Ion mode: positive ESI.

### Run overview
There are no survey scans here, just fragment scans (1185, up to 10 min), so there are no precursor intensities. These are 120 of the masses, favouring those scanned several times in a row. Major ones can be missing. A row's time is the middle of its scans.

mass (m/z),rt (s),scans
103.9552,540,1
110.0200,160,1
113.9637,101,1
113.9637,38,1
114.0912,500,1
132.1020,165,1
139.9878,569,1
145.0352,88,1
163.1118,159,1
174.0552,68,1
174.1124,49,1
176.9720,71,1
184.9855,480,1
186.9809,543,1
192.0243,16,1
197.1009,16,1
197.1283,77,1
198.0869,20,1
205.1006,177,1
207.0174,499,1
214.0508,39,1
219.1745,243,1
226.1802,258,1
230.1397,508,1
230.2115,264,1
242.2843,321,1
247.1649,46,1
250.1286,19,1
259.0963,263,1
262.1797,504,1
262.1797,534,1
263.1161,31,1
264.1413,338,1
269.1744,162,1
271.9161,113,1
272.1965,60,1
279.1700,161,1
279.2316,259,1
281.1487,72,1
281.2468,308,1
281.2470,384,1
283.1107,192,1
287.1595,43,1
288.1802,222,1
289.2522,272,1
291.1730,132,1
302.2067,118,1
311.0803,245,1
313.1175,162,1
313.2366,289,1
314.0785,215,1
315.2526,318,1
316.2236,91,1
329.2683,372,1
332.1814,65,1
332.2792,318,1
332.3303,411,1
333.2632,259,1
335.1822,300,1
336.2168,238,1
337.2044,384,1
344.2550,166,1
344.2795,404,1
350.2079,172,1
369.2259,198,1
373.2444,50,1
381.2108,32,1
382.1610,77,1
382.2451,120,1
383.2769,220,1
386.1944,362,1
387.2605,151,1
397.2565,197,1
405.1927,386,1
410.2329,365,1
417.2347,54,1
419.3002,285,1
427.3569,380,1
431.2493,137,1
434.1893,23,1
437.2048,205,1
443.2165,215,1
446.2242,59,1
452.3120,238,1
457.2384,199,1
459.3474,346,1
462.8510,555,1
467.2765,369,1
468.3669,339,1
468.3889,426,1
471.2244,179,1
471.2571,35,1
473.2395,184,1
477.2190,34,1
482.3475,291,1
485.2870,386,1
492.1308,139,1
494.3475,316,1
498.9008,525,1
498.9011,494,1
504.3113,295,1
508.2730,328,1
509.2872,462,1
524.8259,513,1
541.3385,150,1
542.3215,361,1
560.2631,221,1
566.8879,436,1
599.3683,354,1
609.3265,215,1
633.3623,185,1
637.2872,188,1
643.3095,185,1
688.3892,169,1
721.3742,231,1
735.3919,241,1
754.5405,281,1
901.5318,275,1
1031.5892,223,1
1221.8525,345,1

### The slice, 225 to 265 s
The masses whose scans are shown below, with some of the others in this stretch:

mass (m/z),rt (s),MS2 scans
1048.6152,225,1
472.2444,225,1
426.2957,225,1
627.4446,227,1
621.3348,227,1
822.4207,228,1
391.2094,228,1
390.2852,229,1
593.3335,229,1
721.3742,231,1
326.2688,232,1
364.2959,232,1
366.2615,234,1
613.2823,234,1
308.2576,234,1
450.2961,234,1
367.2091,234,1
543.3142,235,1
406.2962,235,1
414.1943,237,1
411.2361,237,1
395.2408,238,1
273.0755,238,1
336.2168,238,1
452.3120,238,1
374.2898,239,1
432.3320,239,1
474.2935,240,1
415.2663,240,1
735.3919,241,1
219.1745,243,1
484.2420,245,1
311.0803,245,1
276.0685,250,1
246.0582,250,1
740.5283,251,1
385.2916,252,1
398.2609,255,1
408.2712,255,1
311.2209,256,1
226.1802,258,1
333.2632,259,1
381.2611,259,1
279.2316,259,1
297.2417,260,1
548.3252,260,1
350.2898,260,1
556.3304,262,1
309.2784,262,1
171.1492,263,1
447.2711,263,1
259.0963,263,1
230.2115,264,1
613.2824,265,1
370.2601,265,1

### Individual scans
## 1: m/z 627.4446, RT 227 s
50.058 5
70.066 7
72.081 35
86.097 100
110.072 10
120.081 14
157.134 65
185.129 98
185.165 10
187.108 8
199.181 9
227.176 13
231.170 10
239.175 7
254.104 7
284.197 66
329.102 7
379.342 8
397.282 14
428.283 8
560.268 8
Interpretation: Ion C31H59N6O7+, likely [M+H]+ of C31H58N6O7; structure open. Estimated probability 0.97. Likely class: Polypeptides.
Peak assignments: 397.282: C20H37N4O4+; 379.342: C22H43N4O+; 329.102: C18H17O6+; 284.197: C14H26N3O3+; 254.104: C13H12N5O+; 239.175: C13H23N2O2+; 231.170: C11H23N2O3+; 227.176: C12H23N2O2+; 199.181: C11H23N2O+; 187.108: C8H15N2O3+; 185.165: C10H21N2O+; 185.129: C9H17N2O2+; 157.134: C8H17N2O+; 120.081: C8H10N+; 110.072: C5H8N3+; 86.097: C5H12N+; 72.081: C4H10N+; 70.066: C4H8N+

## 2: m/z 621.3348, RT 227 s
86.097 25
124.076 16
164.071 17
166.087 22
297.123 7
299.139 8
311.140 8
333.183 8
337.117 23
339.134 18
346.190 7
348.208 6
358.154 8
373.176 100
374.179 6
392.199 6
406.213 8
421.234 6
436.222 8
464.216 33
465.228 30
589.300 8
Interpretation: Fragments with one fitting formula: 86.097 C5H12N+. Commonly read as 86.097 (leucine or isoleucine immonium), though other structures fit.

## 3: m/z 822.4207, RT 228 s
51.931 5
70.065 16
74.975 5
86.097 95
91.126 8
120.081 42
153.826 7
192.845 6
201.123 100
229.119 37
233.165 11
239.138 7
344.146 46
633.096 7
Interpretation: Ion C38H60N7O13+, likely [M+H]+ of C38H59N7O13; structure open. Estimated probability 0.93. Likely class: Polypeptides.
Peak assignments: 233.165: C14H21N2O+; 201.123: C9H17N2O3+; 120.081: C8H10N+; 86.097: C5H12N+; 70.065: C4H8N+

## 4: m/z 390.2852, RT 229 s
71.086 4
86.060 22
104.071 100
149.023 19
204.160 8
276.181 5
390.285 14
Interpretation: Best ion formula, uncertain: C20H40NO6+. This ion alone may not settle the call. Estimated probability 0.61.
Peak assignments: 390.285: C20H40NO6+ precursor; 276.181: C13H26NO5+ (loss of C7H14O); 204.160: C10H22NO3+ (loss of C10H18O3); 149.023: C8H5O3+; 104.071: C4H10NO2+; 86.060: C4H8NO+

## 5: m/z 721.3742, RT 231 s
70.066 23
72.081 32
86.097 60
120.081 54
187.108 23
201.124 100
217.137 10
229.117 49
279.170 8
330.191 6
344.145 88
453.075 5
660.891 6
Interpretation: Ion C34H53N6O11+, likely [M+H]+ of C34H52N6O11; structure open. Estimated probability 0.98. Likely class: Polypeptides.
Peak assignments: 279.170: C15H23N2O3+; 201.124: C9H17N2O3+; 187.108: C8H15N2O3+; 120.081: C8H10N+; 86.097: C5H12N+; 72.081: C4H10N+; 70.066: C4H8N+

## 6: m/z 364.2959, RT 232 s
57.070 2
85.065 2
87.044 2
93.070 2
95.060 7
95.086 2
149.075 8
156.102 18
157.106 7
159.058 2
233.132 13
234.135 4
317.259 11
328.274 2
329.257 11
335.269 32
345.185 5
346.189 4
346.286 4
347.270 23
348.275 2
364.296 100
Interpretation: Composition C21H38N3O2+; not identified further. Estimated probability 0.99.
Peak assignments: 364.296: C21H38N3O2+ precursor; 347.270: C21H35N2O2+ (loss of NH3); 346.286: C21H36N3O+ (loss of H2O); 335.269: C20H35N2O2+ (loss of CH3N); 328.274: C21H34N3+ (loss of 2 H2O); 317.259: C20H33N2O+ (loss of CH5NO); 156.102: C8H14NO2+; 95.086: C7H11+; 95.060: C5H7N2+; 93.070: C7H9+; 87.044: C4H7O2+; 85.065: C5H9O+; 57.070: C4H9+

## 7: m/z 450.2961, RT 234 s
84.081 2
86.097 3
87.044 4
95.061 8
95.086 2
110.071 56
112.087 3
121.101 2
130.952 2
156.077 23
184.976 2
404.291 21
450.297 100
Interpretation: Ion C24H40N3O5+, likely [M+H]+ of C24H39N3O5; structure open. Estimated probability 0.75. Likely class: Carboxylic acids and derivatives.
Peak assignments: 450.297: C24H40N3O5+ precursor; 404.291: C23H38N3O3+ (loss of CH2O2); 156.077: C6H10N3O2+; 121.101: C9H13+; 112.087: C5H10N3+; 110.071: C5H8N3+; 95.061: C5H7N2+; 87.044: C4H7O2+; 86.097: C5H12N+

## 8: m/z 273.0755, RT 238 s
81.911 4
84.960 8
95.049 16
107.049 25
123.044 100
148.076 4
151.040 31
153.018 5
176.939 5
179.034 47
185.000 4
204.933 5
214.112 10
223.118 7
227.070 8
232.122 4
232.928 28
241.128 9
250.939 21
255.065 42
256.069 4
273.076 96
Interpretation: Ion C15H13O5+, likely [M+H]+ of C15H12O5; structure open. Estimated probability 0.95. Likely class: Isoflavonoids.
Possible structures for C15H12O5 [M+H]+ (probability): BIDD:ER0071, O=C1c2c(O)cc(O)cc2OCC1c1ccc(O)cc1 (52%); 6-Hydroxydihydrodaidzein, O=C1c2cc(O)c(O)cc2OCC1c1ccc(O)cc1 (18%); 8-Hydroxydihydrodaidzein, O=C1c2ccc(O)c(O)c2OCC1c1ccc(O)cc1 (5%); 7,8-dihydroxy-3-(4-hydroxyphenyl)-3,4-dihydrochromen-2-one, O=C1Oc2c(ccc(O)c2O)CC1c1ccc(O)cc1 (4%); none of these (21%)
Peak assignments: 273.076: C15H13O5+ precursor; 255.065: C15H11O4+ (loss of H2O); 227.070: C14H11O3+ (loss of CH2O2); 179.034: C9H7O4+ (loss of C6H6O); 153.018: C7H5O4+ (loss of C8H8O); 151.040: C8H7O3+ (loss of C7H6O2); 123.044: C7H7O2+ (loss of C8H6O3); 107.049: C7H7O+ (loss of C8H6O4); 95.049: C6H7O+ (loss of C9H6O4)

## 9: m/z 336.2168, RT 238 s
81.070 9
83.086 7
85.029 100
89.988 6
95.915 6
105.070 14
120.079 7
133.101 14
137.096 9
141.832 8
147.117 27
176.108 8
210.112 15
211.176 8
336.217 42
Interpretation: Composition C19H30NO4+; not identified further. Estimated probability 1.00. Likely class: Fatty Acyls.
Peak assignments: 336.217: C19H30NO4+ precursor; 210.112: C11H16NO3+ (loss of C8H14O); 147.117: C11H15+ (loss of C8H15NO4); 137.096: C9H13O+ (loss of C10H17NO3); 133.101: C10H13+; 105.070: C8H9+; 85.029: C4H5O2+; 83.086: C6H11+; 81.070: C6H9+

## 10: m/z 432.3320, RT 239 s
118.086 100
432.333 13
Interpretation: Precursor ion composition C23H46NO6+; no structure assigned.
Peak assignments: 432.333: C23H46NO6+ precursor; 118.086: C5H12NO2+

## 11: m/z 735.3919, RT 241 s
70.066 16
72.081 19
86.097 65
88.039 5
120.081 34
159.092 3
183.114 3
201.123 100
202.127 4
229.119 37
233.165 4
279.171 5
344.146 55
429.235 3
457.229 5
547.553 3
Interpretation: Ion C35H55N6O11+, likely [M+H]+ of C35H54N6O11; structure open. Estimated probability 0.99. Likely class: Polypeptides.
Peak assignments: 457.229: C20H33N4O8+; 344.146: C14H22N3O7+; 279.171: C15H23N2O3+; 233.165: C14H21N2O+; 201.123: C9H17N2O3+; 120.081: C8H10N+; 88.039: C3H6NO2+; 86.097: C5H12N+; 72.081: C4H10N+; 70.066: C4H8N+

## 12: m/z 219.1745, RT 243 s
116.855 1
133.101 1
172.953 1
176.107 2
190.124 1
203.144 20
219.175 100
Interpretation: Composition C15H23O+; not identified further. Estimated probability 0.91.
Possible structures for C15H22O [M+H]+ (probability): CC=CC1CC=C2C(CCC(C)C2C=O)C1 (11%); 1-tert-butyl-2-methoxy-5-methyl-3-prop-1-en-2-ylbenzene, C=C(C)c1cc(C)cc(C(C)(C)C)c1OC (5%); none of these (84%)
Peak assignments: 219.175: C15H23O+ precursor; 203.144: C14H19O+ (loss of CH4); 133.101: C10H13+ (loss of C5H10O)

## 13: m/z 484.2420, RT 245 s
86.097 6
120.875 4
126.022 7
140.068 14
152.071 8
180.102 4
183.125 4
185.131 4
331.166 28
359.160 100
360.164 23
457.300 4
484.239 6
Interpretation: Composition C26H34N3O6+; not identified further. Estimated probability 0.98. Likely class: Tetrapyrroles and derivatives.
Peak assignments: 484.239: C26H34N3O6+ precursor; 359.160: C19H23N2O5+ (loss of C7H11NO); 331.166: C18H23N2O4+ (loss of C8H11NO2); 180.102: C10H14NO2+; 152.071: C8H10NO2+; 86.097: C5H12N+

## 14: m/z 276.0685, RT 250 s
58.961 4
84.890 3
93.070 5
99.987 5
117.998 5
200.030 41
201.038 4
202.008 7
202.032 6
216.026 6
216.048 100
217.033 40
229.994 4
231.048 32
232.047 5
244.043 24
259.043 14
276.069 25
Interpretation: Composition C14H14NO3S+; not identified further. Estimated probability 0.97.
Peak assignments: 276.069: C14H14NO3S+ precursor; 259.043: C14H11O3S+ (loss of NH3); 244.043: C13H10NO2S+ (loss of CH4O); 231.048: C13H11O2S+ (loss of CH3NO); 217.033: C12H9O2S+ (loss of C2H5NO); 216.048: C12H10NOS+ (loss of C2H4O2); 200.030: C12H8OS+•; 93.070: C7H9+ (loss of C7H5NO3S)

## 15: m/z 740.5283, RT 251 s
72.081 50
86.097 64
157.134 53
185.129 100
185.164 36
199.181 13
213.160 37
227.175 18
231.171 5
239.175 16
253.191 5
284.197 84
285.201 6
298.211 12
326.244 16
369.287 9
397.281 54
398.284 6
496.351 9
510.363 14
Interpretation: Ion C37H70N7O8+, likely [M+H]+ of C37H69N7O8; structure open. Estimated probability 0.99. Likely class: Carboxylic acids and derivatives.
Peak assignments: 496.351: C25H46N5O5+; 369.287: C19H37N4O3+; 326.244: C17H32N3O3+; 284.197: C14H26N3O3+; 253.191: C14H25N2O2+; 239.175: C13H23N2O2+; 231.171: C11H23N2O3+; 227.175: C12H23N2O2+; 213.160: C11H21N2O2+; 199.181: C11H23N2O+; 185.164: C10H21N2O+; 185.129: C9H17N2O2+; 157.134: C8H17N2O+; 86.097: C5H12N+; 72.081: C4H10N+

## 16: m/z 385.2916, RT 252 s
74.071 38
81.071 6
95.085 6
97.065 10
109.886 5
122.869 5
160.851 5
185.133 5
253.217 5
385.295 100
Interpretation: Ranked ion formulas (unconfirmed): C18H37N6O3+, score 0.16. Fragments with one fitting formula: 97.065 C6H9O+, 95.085 C7H11+, 81.071 C6H9+, 74.071 C2H8N3+.

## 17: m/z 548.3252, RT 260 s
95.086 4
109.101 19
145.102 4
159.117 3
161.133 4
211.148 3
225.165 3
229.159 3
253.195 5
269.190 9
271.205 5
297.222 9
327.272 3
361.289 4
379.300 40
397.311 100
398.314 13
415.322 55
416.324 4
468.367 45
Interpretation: Best ion formula, uncertain: C27H50NO8S+.

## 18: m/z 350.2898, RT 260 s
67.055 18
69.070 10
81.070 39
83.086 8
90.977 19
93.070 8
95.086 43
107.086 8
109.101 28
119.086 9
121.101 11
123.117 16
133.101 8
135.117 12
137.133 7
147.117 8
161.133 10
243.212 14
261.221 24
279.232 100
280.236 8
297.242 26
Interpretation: Ion C18H40NO5+, likely [M+NH4]+ of C18H36O5; structure open. Estimated probability 0.95. Likely class: Fatty Acyls.
Possible structures for C18H36O5 [M+NH4]+ (probability): Isophloionolic acid, O=C(O)CCCCCCCC(O)C(O)CCCCCCCCO (19%); none of these (81%)
Peak assignments: 297.242: C18H33O3+ (loss of 2 H2O + NH3); 279.232: C18H31O2+; 261.221: C18H29O+; 161.133: C12H17+; 147.117: C11H15+; 137.133: C10H17+; 135.117: C10H15+; 133.101: C10H13+; 123.117: C9H15+; 121.101: C9H13+; 119.086: C9H11+; 109.101: C8H13+; 107.086: C8H11+; 95.086: C7H11+; 93.070: C7H9+; 83.086: C6H11+; 81.070: C6H9+; 69.070: C5H9+; 67.055: C5H7+

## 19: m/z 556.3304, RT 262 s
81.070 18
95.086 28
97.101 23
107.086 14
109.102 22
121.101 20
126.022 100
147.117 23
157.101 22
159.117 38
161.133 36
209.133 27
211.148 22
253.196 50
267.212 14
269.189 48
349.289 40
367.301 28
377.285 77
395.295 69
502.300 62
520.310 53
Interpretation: Ion C29H50NO7S+, likely [M+H]+ of C29H49NO7S; structure open. Estimated probability 0.85. Likely class: Steroids and steroid derivatives.
Peak assignments: 520.310: C29H46NO5S+ (loss of 2 H2O); 502.300: C29H44NO4S+ (loss of 3 H2O); 395.295: C27H39O2+; 377.285: C27H37O+; 367.301: C26H39O+; 349.289: C26H37+; 269.189: C19H25O+; 267.212: C20H27+; 253.196: C19H25+; 211.148: C16H19+; 209.133: C16H17+; 161.133: C12H17+; 159.117: C12H15+; 157.101: C12H13+; 147.117: C11H15+; 126.022: C2H8NO3S+; 121.101: C9H13+; 109.102: C8H13+; 107.086: C8H11+; 97.101: C7H13+; 95.086: C7H11+; 81.070: C6H9+

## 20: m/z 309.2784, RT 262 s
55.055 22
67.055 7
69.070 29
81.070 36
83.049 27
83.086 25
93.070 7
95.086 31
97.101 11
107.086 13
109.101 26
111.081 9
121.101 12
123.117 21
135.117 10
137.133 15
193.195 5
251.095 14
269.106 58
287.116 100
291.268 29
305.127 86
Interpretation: Ion C20H37O2+, likely [M+H]+ of C20H36O2; structure open. Estimated probability 0.77.
Peak assignments: 291.268: C20H35O+ (loss of H2O); 193.195: C14H25+ (loss of C6H12O2); 137.133: C10H17+ (loss of C10H20O2); 135.117: C10H15+ (loss of C10H22O2); 123.117: C9H15+ (loss of C11H22O2); 121.101: C9H13+ (loss of C11H24O2); 111.081: C7H11O+ (loss of C13H26O); 109.101: C8H13+; 107.086: C8H11+; 97.101: C7H13+; 95.086: C7H11+; 93.070: C7H9+; 83.086: C6H11+; 83.049: C5H7O+; 81.070: C6H9+; 69.070: C5H9+; 67.055: C5H7+; 55.055: C4H7+

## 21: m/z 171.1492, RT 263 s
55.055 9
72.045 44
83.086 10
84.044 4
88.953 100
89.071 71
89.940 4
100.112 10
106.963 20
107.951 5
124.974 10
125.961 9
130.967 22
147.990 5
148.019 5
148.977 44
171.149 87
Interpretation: Ion C9H19N2O+, likely [M+H]+ of C9H18N2O; structure open.

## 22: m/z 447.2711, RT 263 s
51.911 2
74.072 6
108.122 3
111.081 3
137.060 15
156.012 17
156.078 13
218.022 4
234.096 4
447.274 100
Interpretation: Best ion formula, uncertain: C24H40NaO6+. This scan alone may not settle the call. Estimated probability 0.84.
Peak assignments: 447.274: C24H40NaO6+ precursor; 137.060: C8H9O2+; 111.081: C7H11O+

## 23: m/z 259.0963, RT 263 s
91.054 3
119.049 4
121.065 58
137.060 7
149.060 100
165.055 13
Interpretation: Composition C15H15O4+; not identified further. Estimated probability 1.00. Likely class: Stilbenes.
Peak assignments: 165.055: C9H9O3+ (loss of C6H6O); 149.060: C9H9O2+ (loss of C6H6O2); 137.060: C8H9O2+ (loss of C7H6O2); 121.065: C8H9O+ (loss of C7H6O3); 119.049: C8H7O+ (loss of C7H8O3)

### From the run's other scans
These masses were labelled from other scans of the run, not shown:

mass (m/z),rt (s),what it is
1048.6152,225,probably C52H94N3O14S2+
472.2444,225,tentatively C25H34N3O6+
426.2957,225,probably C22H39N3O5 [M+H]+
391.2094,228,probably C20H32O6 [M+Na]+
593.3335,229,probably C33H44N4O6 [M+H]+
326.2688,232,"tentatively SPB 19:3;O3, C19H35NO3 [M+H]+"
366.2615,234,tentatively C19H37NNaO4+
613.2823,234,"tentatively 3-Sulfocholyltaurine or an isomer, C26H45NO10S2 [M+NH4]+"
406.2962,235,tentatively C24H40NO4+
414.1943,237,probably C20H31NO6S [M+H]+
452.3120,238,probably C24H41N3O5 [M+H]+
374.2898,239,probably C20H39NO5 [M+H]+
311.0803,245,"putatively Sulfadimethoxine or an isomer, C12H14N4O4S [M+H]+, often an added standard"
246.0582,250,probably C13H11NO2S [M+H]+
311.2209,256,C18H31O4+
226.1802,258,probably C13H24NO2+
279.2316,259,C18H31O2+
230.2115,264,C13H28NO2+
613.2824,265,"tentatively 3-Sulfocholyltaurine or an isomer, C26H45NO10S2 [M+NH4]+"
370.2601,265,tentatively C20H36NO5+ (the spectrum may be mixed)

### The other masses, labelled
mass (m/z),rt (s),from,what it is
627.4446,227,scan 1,probably C31H58N6O7 [M+H]+
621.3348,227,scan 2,unknown
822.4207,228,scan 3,probably C38H59N7O13 [M+H]+
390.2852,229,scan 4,tentatively C20H40NO6+
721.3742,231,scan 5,probably C34H52N6O11 [M+H]+
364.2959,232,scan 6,C21H38N3O2+
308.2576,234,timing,probably [M+H-H2O]+ of the molecule that gives 326.2688 (tentatively SPB 19:3;O3)
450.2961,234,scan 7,probably C24H39N3O5 [M+H]+
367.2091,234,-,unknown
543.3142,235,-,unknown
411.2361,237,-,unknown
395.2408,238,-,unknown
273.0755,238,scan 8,probably C15H12O5 [M+H]+
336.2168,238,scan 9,C19H30NO4+
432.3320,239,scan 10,C23H46NO6+
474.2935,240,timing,probably [M+Na]+ of the molecule that gives 452.3120 (C24H41N3O5)
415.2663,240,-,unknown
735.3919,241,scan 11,probably C35H54N6O11 [M+H]+
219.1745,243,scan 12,C15H23O+
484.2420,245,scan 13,C26H34N3O6+
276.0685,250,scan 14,C14H14NO3S+
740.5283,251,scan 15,probably C37H69N7O8 [M+H]+
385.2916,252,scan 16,unknown
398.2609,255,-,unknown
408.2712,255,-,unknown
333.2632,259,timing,probably [M+H]+ of the molecule that gives 350.2898 (C18H36O5)
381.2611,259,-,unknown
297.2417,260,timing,probably [M+H-2H2O]+ of the molecule that gives 350.2898 (C18H36O5)
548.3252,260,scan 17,tentatively C27H50NO8S+
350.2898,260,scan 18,probably C18H36O5 [M+NH4]+
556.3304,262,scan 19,probably C29H49NO7S [M+H]+
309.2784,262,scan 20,probably C20H36O2 [M+H]+
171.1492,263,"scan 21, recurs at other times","probably C9H18N2O [M+H]+ (perhaps background, or a peak's tail)"
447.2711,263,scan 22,tentatively C24H40NaO6+
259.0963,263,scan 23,C15H15O4+

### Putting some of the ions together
- At 232 s, 2 masses probably come from one molecule, tentatively SPB 19:3;O3 (C19H35NO3): 326.2688 [M+H]+ and 308.2576 [M+H-H2O]+.
- At 238 s, 2 masses probably come from one molecule, C24H41N3O5: 452.3120 [M+H]+ and 474.2935 [M+Na]+.
- At 260 s, 3 masses probably come from one molecule, C18H36O5: 350.2898 [M+NH4]+, 333.2632 [M+H]+ and 297.2417 [M+H-2H2O]+.